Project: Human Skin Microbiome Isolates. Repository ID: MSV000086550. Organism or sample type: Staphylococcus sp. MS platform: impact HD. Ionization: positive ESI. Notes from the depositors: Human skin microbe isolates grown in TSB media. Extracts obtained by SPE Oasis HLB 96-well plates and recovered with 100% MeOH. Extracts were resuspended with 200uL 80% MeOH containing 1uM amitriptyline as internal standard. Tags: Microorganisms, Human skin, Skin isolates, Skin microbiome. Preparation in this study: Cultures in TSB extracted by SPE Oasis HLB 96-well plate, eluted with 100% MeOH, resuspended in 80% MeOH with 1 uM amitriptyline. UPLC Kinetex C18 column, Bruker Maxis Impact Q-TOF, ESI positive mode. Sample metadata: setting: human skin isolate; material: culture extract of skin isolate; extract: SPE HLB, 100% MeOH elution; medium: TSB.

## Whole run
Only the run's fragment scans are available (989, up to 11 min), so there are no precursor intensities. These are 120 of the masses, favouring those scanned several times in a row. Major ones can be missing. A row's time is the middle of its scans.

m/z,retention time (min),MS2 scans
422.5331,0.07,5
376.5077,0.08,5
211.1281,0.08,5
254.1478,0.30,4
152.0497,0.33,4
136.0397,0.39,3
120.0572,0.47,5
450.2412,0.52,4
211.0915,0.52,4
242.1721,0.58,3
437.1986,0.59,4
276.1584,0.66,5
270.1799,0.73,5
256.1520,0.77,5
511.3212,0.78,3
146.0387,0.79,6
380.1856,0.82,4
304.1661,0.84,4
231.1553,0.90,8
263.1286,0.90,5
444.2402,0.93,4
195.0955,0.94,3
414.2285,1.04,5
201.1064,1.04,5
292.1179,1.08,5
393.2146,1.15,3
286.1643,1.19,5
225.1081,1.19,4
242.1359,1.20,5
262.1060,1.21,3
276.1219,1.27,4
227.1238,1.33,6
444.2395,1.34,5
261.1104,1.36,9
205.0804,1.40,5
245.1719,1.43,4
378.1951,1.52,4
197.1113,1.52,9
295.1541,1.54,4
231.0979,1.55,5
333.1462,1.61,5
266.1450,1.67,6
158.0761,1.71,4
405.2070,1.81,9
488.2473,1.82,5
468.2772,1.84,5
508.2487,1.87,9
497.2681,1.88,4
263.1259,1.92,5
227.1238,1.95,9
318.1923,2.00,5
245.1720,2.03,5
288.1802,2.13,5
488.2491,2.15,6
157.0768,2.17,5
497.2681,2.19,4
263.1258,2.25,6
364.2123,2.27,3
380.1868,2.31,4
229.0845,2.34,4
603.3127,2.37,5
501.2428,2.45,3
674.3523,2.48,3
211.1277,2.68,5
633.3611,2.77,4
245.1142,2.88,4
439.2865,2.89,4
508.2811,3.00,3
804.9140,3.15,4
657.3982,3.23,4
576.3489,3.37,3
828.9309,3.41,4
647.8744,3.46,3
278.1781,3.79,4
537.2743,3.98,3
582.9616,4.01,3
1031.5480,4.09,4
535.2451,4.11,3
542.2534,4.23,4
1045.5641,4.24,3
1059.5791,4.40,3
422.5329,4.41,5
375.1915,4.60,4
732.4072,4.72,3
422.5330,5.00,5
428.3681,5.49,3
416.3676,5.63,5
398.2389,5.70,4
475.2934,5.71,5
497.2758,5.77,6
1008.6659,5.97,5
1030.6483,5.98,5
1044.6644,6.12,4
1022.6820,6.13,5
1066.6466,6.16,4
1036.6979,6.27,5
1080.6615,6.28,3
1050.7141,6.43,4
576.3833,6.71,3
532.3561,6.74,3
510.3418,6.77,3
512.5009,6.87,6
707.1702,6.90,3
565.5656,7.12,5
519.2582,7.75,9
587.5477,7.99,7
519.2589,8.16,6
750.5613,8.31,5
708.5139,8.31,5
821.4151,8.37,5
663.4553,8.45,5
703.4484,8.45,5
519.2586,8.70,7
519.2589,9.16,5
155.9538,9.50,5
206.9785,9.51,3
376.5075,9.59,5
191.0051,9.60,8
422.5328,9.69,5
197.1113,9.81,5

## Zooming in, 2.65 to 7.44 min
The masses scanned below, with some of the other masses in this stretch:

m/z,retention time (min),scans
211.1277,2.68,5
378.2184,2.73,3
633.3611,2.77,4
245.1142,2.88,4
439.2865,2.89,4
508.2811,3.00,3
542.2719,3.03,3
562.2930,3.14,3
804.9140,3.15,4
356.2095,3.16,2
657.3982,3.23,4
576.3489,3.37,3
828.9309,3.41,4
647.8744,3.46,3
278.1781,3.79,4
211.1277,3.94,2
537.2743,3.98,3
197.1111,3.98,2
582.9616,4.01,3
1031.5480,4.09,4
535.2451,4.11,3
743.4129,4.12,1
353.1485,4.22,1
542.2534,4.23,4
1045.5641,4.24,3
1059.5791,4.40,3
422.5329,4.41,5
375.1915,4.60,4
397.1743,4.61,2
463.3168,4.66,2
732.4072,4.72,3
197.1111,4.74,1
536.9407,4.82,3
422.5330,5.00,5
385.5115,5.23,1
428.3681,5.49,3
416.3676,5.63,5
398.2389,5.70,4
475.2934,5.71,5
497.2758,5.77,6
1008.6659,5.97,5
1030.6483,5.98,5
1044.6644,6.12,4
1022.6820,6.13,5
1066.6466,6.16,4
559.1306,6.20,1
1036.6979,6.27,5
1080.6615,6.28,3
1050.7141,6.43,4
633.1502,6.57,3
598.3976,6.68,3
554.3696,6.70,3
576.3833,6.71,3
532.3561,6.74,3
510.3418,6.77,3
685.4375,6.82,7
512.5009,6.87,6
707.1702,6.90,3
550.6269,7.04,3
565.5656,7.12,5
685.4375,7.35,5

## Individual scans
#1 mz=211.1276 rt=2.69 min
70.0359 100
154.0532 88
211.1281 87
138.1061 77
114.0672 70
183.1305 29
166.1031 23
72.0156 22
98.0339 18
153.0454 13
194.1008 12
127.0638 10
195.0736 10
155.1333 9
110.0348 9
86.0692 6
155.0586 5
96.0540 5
Losses from the precursor: NH3 to 194.1008.

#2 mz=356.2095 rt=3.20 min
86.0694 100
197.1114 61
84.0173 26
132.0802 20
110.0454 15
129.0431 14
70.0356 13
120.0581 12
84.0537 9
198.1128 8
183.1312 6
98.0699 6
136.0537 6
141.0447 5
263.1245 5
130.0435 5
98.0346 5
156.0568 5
Fragments with one fitting formula: 141.0447 C9H5N2+, 132.0802 C9H10N+.

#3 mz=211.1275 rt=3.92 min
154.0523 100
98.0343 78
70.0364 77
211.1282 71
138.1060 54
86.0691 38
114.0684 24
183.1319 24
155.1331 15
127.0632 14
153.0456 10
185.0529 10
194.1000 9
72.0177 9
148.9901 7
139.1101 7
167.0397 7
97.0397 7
Losses from the precursor: CO to 183.1319.

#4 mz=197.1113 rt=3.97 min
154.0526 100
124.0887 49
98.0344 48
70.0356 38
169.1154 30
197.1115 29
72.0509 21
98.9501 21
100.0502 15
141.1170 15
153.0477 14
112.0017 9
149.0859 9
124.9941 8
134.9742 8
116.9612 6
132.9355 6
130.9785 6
Losses from the precursor: CO to 169.1154. Fragments with one fitting formula: 100.0502 C3H6N3O+.

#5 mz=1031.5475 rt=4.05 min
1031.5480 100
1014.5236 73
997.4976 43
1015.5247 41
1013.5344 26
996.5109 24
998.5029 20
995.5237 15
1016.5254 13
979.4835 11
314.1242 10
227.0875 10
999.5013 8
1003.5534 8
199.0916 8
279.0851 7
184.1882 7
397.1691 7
Losses from the precursor: H2O to 1013.5344, H2O + NH3 to 996.5109, 2 H2O to 995.5237.

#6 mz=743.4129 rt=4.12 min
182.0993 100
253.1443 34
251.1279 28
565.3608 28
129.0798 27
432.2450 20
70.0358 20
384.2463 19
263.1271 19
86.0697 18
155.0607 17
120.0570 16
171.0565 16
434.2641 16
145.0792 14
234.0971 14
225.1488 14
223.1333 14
Fragments with one fitting formula: 155.0607 C10H7N2+.

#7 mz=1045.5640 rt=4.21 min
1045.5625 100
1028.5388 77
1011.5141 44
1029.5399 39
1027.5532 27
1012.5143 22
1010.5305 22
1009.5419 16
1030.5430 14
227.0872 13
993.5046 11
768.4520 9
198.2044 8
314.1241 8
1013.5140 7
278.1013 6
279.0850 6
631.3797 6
Losses from the precursor: H2O to 1027.5532, 2 H2O to 1009.5419.

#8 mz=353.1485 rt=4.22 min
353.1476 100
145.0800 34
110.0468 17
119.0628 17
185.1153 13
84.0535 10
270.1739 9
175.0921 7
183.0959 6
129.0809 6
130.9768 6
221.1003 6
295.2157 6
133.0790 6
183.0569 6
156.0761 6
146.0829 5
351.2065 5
Best ion formula, uncertain: C18H22N2NaO4+. A better scan would help confirm this.

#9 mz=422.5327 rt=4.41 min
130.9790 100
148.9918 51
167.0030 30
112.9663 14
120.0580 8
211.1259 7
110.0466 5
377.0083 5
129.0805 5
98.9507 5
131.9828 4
Reads as inorganic or metal-containing ion. (p = 0.80)

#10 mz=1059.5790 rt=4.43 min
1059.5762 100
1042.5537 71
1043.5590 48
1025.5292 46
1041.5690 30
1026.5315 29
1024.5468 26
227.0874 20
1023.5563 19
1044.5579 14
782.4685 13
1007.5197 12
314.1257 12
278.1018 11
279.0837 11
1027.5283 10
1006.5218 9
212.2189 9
Losses from the precursor: H2O to 1041.5690, 2 H2O to 1023.5563.

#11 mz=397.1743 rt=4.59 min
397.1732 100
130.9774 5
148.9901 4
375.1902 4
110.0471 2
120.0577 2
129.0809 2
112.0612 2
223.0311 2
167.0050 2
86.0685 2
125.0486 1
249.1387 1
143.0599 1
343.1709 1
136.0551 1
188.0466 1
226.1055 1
Best ion formula, uncertain: C20H26N2NaO5+. A better scan would help confirm this.

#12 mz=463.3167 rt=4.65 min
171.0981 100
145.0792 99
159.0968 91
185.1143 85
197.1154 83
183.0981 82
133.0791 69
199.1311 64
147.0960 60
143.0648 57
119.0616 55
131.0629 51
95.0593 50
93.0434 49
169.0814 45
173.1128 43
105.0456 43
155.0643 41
Unassigned.

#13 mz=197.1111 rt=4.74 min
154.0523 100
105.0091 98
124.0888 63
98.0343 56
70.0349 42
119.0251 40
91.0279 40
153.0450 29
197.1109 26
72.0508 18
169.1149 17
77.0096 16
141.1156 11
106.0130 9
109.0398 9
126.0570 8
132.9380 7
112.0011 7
Losses from the precursor: CO to 169.1149.

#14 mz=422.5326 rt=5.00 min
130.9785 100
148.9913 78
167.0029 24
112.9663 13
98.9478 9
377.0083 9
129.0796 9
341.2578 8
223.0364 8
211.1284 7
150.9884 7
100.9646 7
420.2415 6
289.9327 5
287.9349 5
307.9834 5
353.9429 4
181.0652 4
Reads as inorganic or metal-containing ion. (p = 0.80)

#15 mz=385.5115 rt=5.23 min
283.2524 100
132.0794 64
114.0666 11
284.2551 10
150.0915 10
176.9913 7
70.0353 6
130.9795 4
Fragments with one fitting formula: 150.0915 C9H12NO+, 114.0666 C4H8N3O+.

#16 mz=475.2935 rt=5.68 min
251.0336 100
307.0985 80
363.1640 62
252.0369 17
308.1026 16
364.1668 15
Best ion formula, uncertain: C26H35N8O+. Another ion of the same compound would help confirm this.

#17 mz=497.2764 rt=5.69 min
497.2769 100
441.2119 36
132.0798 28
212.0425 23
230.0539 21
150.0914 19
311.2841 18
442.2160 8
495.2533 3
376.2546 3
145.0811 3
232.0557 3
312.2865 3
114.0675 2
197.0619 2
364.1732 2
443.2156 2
Best ion formula, uncertain: C26H34N8NaO+. A better scan would help confirm this. (p = 0.78).
Peak formulas, by exact mass:
132.0798 = C9H10N+
150.0914 = C9H12NO+
212.0425 = C7H5N6NaO+•
441.2119 = C22H26N8NaO+ (C4H8 lost)
497.2769 = C26H34N8NaO+ (precursor)

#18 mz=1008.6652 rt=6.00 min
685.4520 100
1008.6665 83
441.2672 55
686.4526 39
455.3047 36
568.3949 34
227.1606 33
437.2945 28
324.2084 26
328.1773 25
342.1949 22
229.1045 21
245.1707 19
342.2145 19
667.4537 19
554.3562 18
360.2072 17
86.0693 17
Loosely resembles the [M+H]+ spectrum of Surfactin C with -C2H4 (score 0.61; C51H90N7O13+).

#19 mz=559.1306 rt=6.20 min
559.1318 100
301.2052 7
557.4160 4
Best ion formula, uncertain: C26H25ClN6NaO3S+. A better scan would help confirm this.

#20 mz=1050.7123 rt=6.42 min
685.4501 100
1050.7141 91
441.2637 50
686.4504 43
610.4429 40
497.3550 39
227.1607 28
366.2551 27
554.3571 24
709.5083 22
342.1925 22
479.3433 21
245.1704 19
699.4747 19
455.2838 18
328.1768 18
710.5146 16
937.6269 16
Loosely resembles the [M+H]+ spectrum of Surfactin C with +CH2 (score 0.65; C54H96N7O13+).

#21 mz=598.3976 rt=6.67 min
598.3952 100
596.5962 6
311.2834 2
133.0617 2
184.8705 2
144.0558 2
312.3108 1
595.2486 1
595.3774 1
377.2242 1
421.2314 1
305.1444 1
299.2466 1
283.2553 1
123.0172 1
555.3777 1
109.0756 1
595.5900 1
Fragments with one fitting formula: 144.0558 C8H6N3+, 109.0756 C6H9N2+.

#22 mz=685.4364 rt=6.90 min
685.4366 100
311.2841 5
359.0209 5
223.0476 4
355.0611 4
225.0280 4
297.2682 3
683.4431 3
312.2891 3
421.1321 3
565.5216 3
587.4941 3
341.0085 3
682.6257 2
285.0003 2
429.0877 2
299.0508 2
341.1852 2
The ion is C42H63NaO4P+. Another ion of the same compound would help confirm this.

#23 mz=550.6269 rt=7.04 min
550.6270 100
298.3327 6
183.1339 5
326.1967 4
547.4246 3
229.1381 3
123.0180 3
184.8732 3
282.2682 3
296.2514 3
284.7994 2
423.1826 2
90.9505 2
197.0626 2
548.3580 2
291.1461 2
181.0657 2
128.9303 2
Reads as inorganic or metal-containing ion. A better scan would help confirm this. (p = 0.78)

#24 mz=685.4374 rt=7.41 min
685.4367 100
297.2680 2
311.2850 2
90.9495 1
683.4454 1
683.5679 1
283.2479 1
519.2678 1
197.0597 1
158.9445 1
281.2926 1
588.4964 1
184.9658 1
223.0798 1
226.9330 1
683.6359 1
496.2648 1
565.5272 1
Best ion formula, uncertain: C37H67O7P2+. A better scan would help confirm this.

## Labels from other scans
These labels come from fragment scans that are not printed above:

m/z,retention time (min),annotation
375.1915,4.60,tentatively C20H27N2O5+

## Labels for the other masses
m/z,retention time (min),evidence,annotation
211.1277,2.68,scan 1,unknown
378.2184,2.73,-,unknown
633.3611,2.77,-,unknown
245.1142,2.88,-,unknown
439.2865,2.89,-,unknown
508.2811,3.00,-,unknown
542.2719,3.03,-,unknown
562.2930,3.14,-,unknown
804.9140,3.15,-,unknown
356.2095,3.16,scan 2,unknown
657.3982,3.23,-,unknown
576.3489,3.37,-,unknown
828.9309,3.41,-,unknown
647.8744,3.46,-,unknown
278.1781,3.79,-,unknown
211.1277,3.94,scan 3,unknown
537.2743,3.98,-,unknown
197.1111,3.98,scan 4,unknown
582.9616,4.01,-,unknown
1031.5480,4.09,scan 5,unknown
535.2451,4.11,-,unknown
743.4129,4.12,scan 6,unknown
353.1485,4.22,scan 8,tentatively C18H22N2NaO4+
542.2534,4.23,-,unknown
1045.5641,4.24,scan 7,unknown
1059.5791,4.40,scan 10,unknown
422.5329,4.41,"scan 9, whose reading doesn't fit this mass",unknown
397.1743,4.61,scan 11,tentatively C20H26N2NaO5+
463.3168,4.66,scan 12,unknown
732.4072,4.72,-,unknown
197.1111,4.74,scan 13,unknown
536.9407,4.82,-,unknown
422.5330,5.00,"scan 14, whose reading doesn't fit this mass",unknown
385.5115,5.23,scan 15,unknown
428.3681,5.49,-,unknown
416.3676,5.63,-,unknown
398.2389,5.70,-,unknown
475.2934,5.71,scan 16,tentatively C26H35N8O+
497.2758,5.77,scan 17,tentatively C26H34N8NaO+
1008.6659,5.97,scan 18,unknown
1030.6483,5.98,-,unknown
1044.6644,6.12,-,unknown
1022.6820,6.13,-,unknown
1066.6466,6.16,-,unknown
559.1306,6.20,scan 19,tentatively C26H25ClN6NaO3S+
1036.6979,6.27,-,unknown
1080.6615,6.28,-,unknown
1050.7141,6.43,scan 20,unknown
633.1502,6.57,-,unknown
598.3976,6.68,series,"probably an ethoxylated polymer, in a series with steps of C2H4O"
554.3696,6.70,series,"probably an ethoxylated polymer, in a series with steps of C2H4O"
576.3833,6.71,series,"probably an ethoxylated polymer, in a series with steps of C2H4O"
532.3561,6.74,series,"probably an ethoxylated polymer, in a series with steps of C2H4O"
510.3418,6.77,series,"probably an ethoxylated polymer, in a series with steps of C2H4O"
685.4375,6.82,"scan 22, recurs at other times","probably C42H63NaO4P+ (perhaps background, or a peak's tail)"
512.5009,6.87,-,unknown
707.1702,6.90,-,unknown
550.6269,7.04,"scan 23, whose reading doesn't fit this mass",unknown
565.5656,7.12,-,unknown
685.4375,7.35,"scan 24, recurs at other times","tentatively C37H67O7P2+ (perhaps background, or a peak's tail)"